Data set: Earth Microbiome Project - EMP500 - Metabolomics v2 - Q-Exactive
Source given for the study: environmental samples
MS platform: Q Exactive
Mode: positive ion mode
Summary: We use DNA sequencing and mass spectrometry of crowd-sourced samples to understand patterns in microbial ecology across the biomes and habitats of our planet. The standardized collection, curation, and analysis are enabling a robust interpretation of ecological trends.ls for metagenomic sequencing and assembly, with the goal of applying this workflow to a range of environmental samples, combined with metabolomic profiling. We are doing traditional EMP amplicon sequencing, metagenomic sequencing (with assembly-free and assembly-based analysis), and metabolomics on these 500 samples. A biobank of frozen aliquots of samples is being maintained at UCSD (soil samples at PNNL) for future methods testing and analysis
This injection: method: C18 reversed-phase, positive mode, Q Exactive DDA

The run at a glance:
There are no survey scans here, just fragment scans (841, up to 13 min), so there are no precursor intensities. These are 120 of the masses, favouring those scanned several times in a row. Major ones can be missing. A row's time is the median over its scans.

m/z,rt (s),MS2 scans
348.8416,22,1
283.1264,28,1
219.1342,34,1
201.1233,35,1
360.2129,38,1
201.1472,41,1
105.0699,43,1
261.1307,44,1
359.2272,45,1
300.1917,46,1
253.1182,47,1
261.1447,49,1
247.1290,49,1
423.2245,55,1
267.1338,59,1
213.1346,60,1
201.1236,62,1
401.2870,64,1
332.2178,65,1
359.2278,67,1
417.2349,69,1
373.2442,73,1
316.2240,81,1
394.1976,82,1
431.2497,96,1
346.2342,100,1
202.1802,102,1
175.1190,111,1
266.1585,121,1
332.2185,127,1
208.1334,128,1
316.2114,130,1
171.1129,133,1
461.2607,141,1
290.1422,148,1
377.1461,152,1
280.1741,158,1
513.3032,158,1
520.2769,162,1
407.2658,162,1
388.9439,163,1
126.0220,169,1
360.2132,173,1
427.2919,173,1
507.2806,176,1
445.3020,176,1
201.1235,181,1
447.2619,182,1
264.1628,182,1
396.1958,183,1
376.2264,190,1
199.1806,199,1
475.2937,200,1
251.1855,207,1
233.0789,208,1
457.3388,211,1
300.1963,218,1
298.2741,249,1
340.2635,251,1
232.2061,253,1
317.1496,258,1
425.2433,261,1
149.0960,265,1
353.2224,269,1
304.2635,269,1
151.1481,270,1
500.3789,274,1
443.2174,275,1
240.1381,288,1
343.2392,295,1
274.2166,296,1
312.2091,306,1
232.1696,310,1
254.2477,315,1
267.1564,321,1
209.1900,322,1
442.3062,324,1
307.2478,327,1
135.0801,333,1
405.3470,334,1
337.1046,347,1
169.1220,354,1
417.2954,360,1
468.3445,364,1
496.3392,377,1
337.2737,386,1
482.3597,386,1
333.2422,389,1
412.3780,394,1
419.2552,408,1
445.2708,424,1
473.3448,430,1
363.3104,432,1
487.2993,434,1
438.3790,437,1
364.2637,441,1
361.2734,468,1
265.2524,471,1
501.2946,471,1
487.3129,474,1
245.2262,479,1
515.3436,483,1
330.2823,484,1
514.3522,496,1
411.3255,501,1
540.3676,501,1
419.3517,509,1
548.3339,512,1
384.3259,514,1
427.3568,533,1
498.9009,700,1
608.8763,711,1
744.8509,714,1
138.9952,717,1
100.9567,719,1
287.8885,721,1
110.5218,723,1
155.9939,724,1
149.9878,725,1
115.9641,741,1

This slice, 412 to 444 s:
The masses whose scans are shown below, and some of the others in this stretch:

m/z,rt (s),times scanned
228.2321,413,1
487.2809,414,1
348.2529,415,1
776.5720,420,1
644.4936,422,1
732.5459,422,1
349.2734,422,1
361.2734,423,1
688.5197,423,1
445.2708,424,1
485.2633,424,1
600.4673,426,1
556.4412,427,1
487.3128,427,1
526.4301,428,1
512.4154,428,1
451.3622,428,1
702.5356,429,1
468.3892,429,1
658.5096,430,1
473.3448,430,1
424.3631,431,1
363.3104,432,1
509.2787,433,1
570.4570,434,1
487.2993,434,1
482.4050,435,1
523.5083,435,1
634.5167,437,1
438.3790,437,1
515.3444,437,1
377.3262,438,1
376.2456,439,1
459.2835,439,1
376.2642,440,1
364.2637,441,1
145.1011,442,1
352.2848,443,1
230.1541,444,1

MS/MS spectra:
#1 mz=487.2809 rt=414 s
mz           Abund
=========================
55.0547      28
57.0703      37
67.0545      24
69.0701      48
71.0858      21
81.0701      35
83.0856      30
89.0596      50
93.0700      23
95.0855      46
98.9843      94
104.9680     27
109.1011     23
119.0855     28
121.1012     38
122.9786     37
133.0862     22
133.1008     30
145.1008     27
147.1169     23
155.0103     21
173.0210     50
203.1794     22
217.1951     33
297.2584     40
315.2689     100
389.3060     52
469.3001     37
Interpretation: Fragments with one fitting formula: 147.1169 C11H15+, 145.1008 C11H13+, 133.1008 C10H13+, 133.0862 C6H13O3+, 121.1012 C9H13+, 119.0855 C9H11+, 109.1011 C8H13+, 95.0855 C7H11+, 93.0700 C7H9+, 89.0596 C4H9O2+, 83.0856 C6H11+, 81.0701 C6H9+, 71.0858 C5H11+, 69.0701 C5H9+, 67.0545 C5H7+, 57.0703 C4H9+, 55.0547 C4H7+. Possible markers: 133.0862 (polyethylene glycol unit), 89.0596 (polyethylene glycol unit).

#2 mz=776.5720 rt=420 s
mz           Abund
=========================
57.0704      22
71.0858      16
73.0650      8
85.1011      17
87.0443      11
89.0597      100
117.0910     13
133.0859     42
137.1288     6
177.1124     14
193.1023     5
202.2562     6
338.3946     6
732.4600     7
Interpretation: Ion C38H82NO14+, likely [M+NH4]+ of C38H78O14; structure open. Confidence 0.91.
Ranked candidates for C38H78O14 [M+NH4]+:
- CCCCCCCCCCCCOCCOCCOCCOCCOCCOCCOCCOCCOCCOCCOCCOCCOCCO, p=0.47
- something else, p=0.53
Annotated peaks:
- 57.0704 C4H9+
- 71.0858 C5H11+
- 73.0650 C4H9O+
- 85.1011 C6H13+
- 87.0443 C4H7O2+
- 89.0597 C4H9O2+
- 117.0910 C6H13O2+
- 133.0859 C6H13O3+
- 177.1124 C8H17O4+

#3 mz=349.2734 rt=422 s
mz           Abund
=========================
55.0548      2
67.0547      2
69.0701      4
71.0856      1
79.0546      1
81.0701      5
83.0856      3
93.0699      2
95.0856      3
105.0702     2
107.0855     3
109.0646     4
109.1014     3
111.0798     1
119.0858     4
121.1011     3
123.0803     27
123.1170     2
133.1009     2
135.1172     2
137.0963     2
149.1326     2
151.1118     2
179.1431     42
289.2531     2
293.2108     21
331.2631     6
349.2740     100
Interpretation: The ion is C22H37O3+. Confidence 0.99.
Annotated peaks:
- 55.0548 C4H7+
- 67.0547 C5H7+
- 69.0701 C5H9+
- 81.0701 C6H9+
- 83.0856 C6H11+
- 93.0699 C7H9+
- 95.0856 C7H11+
- 107.0855 C8H11+
- 109.0646 C7H9O+
- 109.1014 C8H13+
- 119.0858 C9H11+
- 121.1011 C9H13+
- 123.0803 C8H11O+
- 123.1170 C9H15+
- 137.0963 C9H13O+
- 149.1326 C11H17+
- 151.1118 C10H15O+ (loss of C12H22O2)
- 179.1431 C12H19O+ (loss of C10H18O2)
- 293.2108 C18H29O3+ (loss of C4H8)
- 331.2631 C22H35O2+ (loss of H2O)
- 349.2740 precursor

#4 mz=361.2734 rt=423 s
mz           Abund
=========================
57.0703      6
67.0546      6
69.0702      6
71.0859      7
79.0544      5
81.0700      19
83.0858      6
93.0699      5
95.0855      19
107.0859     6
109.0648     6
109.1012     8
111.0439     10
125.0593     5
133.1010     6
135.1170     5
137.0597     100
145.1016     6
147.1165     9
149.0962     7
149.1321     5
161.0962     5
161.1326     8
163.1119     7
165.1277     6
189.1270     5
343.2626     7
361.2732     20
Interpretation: The ion is C23H37O3+. Confidence 0.99.
Annotated peaks:
- 57.0703 C4H9+
- 67.0546 C5H7+
- 69.0702 C5H9+
- 71.0859 C5H11+
- 79.0544 C6H7+
- 81.0700 C6H9+
- 83.0858 C6H11+
- 93.0699 C7H9+
- 95.0855 C7H11+
- 107.0859 C8H11+
- 109.0648 C7H9O+
- 109.1012 C8H13+
- 111.0439 C6H7O2+
- 125.0593 C7H9O2+
- 133.1010 C10H13+
- 135.1170 C10H15+
- 137.0597 C8H9O2+
- 145.1016 C11H13+
- 147.1165 C11H15+
- 149.0962 C10H13O+
- 149.1321 C11H17+
- 161.0962 C11H13O+
- 161.1326 C12H17+
- 163.1119 C11H15O+ (loss of C12H22O2)
- 165.1277 C11H17O+ (loss of C12H20O2)
- 189.1270 C13H17O+ (loss of C10H20O2)
- 343.2626 C23H35O2+ (loss of H2O)
- 361.2732 precursor

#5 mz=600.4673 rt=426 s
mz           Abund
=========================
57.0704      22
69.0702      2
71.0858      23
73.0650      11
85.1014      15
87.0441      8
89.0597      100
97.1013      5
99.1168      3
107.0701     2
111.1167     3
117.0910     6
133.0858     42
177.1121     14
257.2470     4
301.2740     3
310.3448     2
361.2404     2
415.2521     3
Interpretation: Polidocanol, C30H62O10, [M+NH4]+, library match (level 2). SMILES CCCCCCCCCCCCOCCOCCOCCOCCOCCOCCOCCOCCOCCO Chain isomers are possible.
Annotated peaks:
- 57.0704 C4H9+
- 71.0858 C5H11+
- 73.0650 C4H9O+
- 85.1014 C6H13+
- 89.0597 C4H9O2+
- 117.0910 C6H13O2+
- 133.0858 C6H13O3+
- 177.1121 C8H17O4+
- 257.2470 C16H33O2+
- 301.2740 C18H37O3+

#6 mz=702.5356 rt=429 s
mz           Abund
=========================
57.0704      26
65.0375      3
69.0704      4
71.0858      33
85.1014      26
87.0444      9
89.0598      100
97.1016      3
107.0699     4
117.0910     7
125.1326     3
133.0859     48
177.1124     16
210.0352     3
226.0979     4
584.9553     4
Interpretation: Ion C35H76NO12+, likely [M+NH4]+ of C35H72O12; structure open. Confidence 0.95.
Annotated peaks:
- 57.0704 C4H9+
- 71.0858 C5H11+
- 85.1014 C6H13+
- 87.0444 C4H7O2+
- 89.0598 C4H9O2+
- 117.0910 C6H13O2+
- 133.0859 C6H13O3+
- 177.1124 C8H17O4+

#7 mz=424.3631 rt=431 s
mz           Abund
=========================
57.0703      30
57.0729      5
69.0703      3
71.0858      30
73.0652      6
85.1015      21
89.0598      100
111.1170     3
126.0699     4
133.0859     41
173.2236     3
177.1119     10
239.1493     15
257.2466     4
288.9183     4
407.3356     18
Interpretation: [M+NH4]+ of C22H46O6; a weak lead is Laureth-5, CCCCCCCCCCCCOCCOCCOCCOCCOCCO or something close to it. Confidence 0.62. Likely class: Organooxygen compounds.
Annotated peaks:
- 57.0703 C4H9+
- 71.0858 C5H11+
- 73.0652 C4H9O+
- 85.1015 C6H13+
- 239.1493 C10H23O6+ (loss of C12H27N)
- 407.3356 C22H47O6+ (loss of NH3)

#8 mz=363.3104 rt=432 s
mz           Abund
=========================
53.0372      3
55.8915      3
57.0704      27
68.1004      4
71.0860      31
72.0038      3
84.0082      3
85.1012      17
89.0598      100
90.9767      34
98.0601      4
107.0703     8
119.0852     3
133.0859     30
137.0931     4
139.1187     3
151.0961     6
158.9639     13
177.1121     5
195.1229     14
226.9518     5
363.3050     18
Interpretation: [M+H]+ of C20H42O5; a weak lead is 3,6,9,12-Tetraoxatetracosan-1-ol, CCCCCCCCCCCCOCCOCCOCCOCCO or something close to it. Confidence 0.60.
Annotated peaks:
- 57.0704 C4H9+
- 71.0860 C5H11+
- 85.1012 C6H13+
- 107.0703 C4H11O3+
- 151.0961 C6H15O4+
- 195.1229 C8H19O5+ (loss of C12H24)

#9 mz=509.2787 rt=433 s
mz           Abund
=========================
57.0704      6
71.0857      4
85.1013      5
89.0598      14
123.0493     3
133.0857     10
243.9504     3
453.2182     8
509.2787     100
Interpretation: Best ion formula, uncertain: C29H43NaO4P+. Another ion of the same compound would help confirm this.

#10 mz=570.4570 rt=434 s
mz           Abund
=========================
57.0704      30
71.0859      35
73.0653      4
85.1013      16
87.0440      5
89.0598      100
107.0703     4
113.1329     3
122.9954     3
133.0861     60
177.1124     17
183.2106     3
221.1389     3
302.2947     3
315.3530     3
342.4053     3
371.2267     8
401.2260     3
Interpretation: [M+NH4]+ of C29H60O9; a weak lead is CCCCCCCCCCCCCOCCOCCOCCOCCOCCOCCOCCOCCO or something close to it. Confidence 0.52.
Ranked candidates for C29H60O9 [M+NH4]+:
- CCCCCCCCCCCCCOCCOCCOCCOCCOCCOCCOCCOCCO, p=0.41
- CC(C)CCCCCCCCCCOCCOCCOCCOCCOCCOCCOCCOCCO, p=0.10
- something else, p=0.49
Annotated peaks:
- 57.0704 C4H9+
- 71.0859 C5H11+
- 85.1013 C6H13+
- 87.0440 C4H7O2+
- 89.0598 C4H9O2+
- 133.0861 C6H13O3+
- 177.1124 C8H17O4+
- 371.2267 C16H35O9+ (loss of C13H29N)

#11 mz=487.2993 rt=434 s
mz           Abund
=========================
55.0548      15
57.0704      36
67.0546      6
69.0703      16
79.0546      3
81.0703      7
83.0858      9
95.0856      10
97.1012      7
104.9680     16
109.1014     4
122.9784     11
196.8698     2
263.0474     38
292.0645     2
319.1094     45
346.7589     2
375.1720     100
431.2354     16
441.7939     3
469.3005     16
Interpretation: Ion C29H44O4P+, likely [M+H]+ of C29H43O4P; structure open. Confidence 0.88.
Ranked candidates for C29H43O4P [M+H]+:
- CC(C)(C)c1cc2c(c(C(C)(C)C)c1)OP(=O)(O)Oc1c(cc(C(C)(C)C)cc1C(C)(C)C)C2, p=0.53
- CC(C)(C)c1ccc2c(C(C)(C)C)c1Cc1c(C(C)(C)C)ccc(c1C(C)(C)C)OP(=O)(O)O2, p=0.04
- COP1(=O)Oc2c(cc(C(C)(C)C)cc2C(C)(C)C)-c2cc(C(C)(C)C)cc(C(C)(C)C)c2O1, p=0.04
- CC(C)(C)c1cc2c(c(C(C)(C)C)c1)Cc1c(cc(C(C)(C)C)cc1C(C)(C)C)OP(=O)(O)O2, p=0.04
- something else, p=0.35
Annotated peaks:
- 55.0548 C4H7+
- 57.0704 C4H9+
- 67.0546 C5H7+
- 69.0703 C5H9+
- 81.0703 C6H9+
- 83.0858 C6H11+
- 95.0856 C7H11+
- 97.1012 C7H13+
- 109.1014 C8H13+
- 263.0474 C13H12O4P+
- 319.1094 C17H20O4P+ (loss of C12H24)
- 375.1720 C21H28O4P+ (loss of C8H16)
- 431.2354 C25H36O4P+ (loss of C4H8)

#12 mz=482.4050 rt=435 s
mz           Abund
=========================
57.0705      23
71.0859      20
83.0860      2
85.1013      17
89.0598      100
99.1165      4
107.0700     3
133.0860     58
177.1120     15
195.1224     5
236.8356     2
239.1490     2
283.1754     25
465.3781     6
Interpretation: Ion C25H56NO7+, likely [M+NH4]+ of C25H52O7; structure open. Confidence 0.99.
Annotated peaks:
- 57.0705 C4H9+
- 71.0859 C5H11+
- 85.1013 C6H13+
- 195.1224 C8H19O5+
- 283.1754 C12H27O7+ (loss of C13H29N)
- 465.3781 C25H53O7+ (loss of NH3)

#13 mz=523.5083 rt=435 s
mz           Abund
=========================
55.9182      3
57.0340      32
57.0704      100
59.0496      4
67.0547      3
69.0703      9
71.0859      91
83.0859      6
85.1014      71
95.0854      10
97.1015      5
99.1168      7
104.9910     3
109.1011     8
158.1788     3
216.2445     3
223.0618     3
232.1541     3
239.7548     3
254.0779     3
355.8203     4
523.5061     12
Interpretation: Best ion formula, uncertain: C34H67O3+. Confidence 0.62.
Annotated peaks:
- 57.0340 C3H5O+
- 57.0704 C4H9+
- 69.0703 C5H9+
- 71.0859 C5H11+
- 83.0859 C6H11+
- 85.1014 C6H13+
- 95.0854 C7H11+
- 97.1015 C7H13+
- 99.1168 C7H15+
- 109.1011 C8H13+
- 523.5061 precursor

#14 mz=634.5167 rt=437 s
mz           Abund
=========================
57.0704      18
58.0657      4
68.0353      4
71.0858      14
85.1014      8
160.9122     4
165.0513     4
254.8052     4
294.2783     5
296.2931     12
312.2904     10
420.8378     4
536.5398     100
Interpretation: Probably CerP 35:0;O2, C35H72NO6P, as [M+H]+. Confidence 0.84.
Annotated peaks:
- 57.0704 C4H9+
- 71.0858 C5H11+
- 85.1014 C6H13+
- 294.2783 C19H36NO+
- 312.2904 C19H38NO2+
- 536.5398 C35H70NO2+ (loss of H3PO4)

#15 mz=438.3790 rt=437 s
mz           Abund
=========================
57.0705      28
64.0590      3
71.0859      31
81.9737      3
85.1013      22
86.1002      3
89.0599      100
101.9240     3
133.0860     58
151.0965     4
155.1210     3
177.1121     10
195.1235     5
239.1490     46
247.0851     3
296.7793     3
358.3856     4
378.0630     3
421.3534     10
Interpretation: Ion C23H52NO6+, likely [M+NH4]+ of C23H48O6; structure open. Confidence 0.98. Likely class: Organooxygen compounds.
Annotated peaks:
- 57.0705 C4H9+
- 71.0859 C5H11+
- 85.1013 C6H13+
- 151.0965 C6H15O4+
- 195.1235 C8H19O5+
- 239.1490 C10H23O6+ (loss of C13H29N)
- 421.3534 C23H49O6+ (loss of NH3)

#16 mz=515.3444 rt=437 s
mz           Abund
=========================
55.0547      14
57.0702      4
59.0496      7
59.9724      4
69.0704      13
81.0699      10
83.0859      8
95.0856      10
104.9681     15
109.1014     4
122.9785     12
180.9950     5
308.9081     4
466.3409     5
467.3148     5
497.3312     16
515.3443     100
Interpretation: Fragments with one fitting formula: 109.1014 C8H13+, 95.0856 C7H11+, 83.0859 C6H11+, 81.0699 C6H9+, 69.0704 C5H9+, 59.0496 C3H7O+, 57.0702 C4H9+, 55.0547 C4H7+.

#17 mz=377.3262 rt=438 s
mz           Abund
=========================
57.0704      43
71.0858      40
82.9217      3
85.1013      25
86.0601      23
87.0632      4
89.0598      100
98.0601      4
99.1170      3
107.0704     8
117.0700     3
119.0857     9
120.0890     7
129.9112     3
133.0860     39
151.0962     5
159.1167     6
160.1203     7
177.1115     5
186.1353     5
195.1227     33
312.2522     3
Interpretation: [M+H]+ of C21H44O5; a weak lead is 2-[2-[2-(2-tridecoxyethoxy)ethoxy]ethoxy]ethanol, CCCCCCCCCCCCCOCCOCCOCCOCCO or something close to it. Confidence 0.57.
Annotated peaks:
- 57.0704 C4H9+
- 71.0858 C5H11+
- 85.1013 C6H13+
- 107.0704 C4H11O3+
- 119.0857 C9H11+
- 151.0962 C6H15O4+
- 159.1167 C12H15+
- 195.1227 C8H19O5+ (loss of C13H26)

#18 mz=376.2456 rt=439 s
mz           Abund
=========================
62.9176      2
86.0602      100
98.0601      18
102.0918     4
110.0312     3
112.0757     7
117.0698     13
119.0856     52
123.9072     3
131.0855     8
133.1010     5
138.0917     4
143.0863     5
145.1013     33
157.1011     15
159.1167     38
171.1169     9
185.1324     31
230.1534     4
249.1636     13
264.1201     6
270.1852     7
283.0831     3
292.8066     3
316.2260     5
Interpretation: Fragments with one fitting formula: 171.1169 C13H15+, 159.1167 C12H15+, 157.1011 C12H13+, 145.1013 C11H13+, 131.0855 C10H11+, 119.0856 C9H11+, 117.0698 C9H9+, 112.0757 C6H10NO+, 98.0601 C5H8NO+, 86.0602 C4H8NO+.

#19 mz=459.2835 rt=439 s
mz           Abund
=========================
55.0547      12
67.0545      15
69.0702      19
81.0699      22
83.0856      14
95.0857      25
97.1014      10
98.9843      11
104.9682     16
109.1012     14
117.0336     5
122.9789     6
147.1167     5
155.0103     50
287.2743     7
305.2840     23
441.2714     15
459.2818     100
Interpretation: Fragments with one fitting formula: 147.1167 C11H15+, 109.1012 C8H13+, 97.1014 C7H13+, 95.0857 C7H11+, 83.0856 C6H11+, 81.0699 C6H9+, 69.0702 C5H9+, 67.0545 C5H7+, 55.0547 C4H7+. Tentative formulas, best first: C24H40N2NaO5+, score 0.29.

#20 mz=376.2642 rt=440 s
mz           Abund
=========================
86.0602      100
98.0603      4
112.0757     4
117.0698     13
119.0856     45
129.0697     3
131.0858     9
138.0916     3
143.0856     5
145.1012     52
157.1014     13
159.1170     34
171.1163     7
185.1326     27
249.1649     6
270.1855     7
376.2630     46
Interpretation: Best ion formula, uncertain: C26H34NO+. Confidence 0.58.
Annotated peaks:
- 86.0602 C4H8NO+
- 117.0698 C9H9+
- 119.0856 C9H11+
- 131.0858 C10H11+
- 143.0856 C11H11+
- 145.1012 C11H13+
- 157.1014 C12H13+
- 159.1170 C12H15+
- 171.1163 C13H15+
- 185.1326 C14H17+ (loss of C12H17NO)
- 270.1855 C18H24NO+ (loss of C8H10)
- 376.2630 precursor

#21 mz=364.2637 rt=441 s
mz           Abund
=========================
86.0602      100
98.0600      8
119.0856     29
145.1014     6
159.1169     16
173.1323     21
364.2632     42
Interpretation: The ion is C25H34NO+. Confidence 0.96.
Annotated peaks:
- 86.0602 C4H8NO+
- 98.0600 C5H8NO+
- 119.0856 C9H11+
- 145.1014 C11H13+
- 159.1169 C12H15+
- 173.1323 C13H17+ (loss of C12H17NO)
- 364.2632 precursor

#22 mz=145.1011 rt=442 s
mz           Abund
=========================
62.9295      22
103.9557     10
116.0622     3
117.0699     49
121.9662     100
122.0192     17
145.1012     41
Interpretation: The ion is C11H13+. This scan alone may not settle the call. Some main peaks are unassigned, so the spectrum may be mixed.

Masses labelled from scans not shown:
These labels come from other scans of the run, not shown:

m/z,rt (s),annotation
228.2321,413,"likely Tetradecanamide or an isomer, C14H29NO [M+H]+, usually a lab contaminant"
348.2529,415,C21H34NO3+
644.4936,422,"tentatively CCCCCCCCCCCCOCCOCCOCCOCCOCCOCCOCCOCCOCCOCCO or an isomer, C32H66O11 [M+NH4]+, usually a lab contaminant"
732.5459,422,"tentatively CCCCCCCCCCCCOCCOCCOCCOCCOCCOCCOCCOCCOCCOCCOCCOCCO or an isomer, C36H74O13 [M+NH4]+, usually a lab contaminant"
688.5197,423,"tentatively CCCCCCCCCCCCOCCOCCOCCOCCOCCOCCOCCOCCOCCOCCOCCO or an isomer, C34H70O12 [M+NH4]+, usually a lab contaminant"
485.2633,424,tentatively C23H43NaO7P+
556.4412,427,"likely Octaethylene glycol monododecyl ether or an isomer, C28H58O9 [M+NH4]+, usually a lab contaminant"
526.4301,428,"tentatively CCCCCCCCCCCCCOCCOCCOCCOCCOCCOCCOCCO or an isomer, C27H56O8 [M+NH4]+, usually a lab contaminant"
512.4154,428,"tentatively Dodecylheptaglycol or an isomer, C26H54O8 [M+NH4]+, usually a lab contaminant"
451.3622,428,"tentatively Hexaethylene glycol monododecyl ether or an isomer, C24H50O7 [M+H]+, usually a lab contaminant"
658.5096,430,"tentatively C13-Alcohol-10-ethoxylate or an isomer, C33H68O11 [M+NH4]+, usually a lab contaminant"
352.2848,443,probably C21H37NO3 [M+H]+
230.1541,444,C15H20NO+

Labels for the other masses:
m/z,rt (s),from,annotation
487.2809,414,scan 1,unassigned
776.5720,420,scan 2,"probably C38H78O14 [M+NH4]+, in a PEG-type series, so probably a contaminant"
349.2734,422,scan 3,C22H37O3+
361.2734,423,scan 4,C23H37O3+
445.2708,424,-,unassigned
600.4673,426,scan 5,"putatively Polidocanol or an isomer, C30H62O10 [M+NH4]+, usually a lab contaminant"
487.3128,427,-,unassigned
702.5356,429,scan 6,probably C35H72O12 [M+NH4]+
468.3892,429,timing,"probably [M+NH4]+ of the molecule that gives 451.3622 (tentatively Hexaethylene glycol monododecyl ether or an isomer), usually a lab contaminant"
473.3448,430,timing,"probably [M+Na]+ of the molecule that gives 451.3622 (tentatively Hexaethylene glycol monododecyl ether or an isomer), usually a lab contaminant"
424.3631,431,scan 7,"tentatively Laureth-5 or an isomer, C22H46O6 [M+NH4]+, usually a lab contaminant"
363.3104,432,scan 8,"tentatively 3,6,9,12-Tetraoxatetracosan-1-ol or an isomer, C20H42O5 [M+H]+, usually a lab contaminant"
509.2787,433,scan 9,tentatively C29H43NaO4P+
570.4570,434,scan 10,"tentatively CCCCCCCCCCCCCOCCOCCOCCOCCOCCOCCOCCOCCO or an isomer, C29H60O9 [M+NH4]+, usually a lab contaminant"
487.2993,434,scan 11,probably C29H43O4P [M+H]+
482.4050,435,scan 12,probably C25H52O7 [M+NH4]+
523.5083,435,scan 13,tentatively C34H67O3+
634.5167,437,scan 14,"likely CerP 35:0;O2, C35H72NO6P [M+H]+"
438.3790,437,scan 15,probably C23H48O6 [M+NH4]+
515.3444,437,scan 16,unassigned
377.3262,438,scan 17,"tentatively 2-[2-[2-(2-tridecoxyethoxy)ethoxy]ethoxy]ethanol or an isomer, C21H44O5 [M+H]+, usually a lab contaminant"
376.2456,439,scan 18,unassigned
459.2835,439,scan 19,unassigned
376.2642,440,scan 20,tentatively C26H34NO+
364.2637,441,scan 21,C25H34NO+
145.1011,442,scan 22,probably C11H13+ (the spectrum may be mixed)

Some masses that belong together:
- At 428 s, 3 masses probably come from one molecule, tentatively Hexaethylene glycol monododecyl ether or an isomer (C24H50O7), usually a lab contaminant: 451.3622 [M+H]+, 473.3448 [M+Na]+ and 468.3892 [M+NH4]+.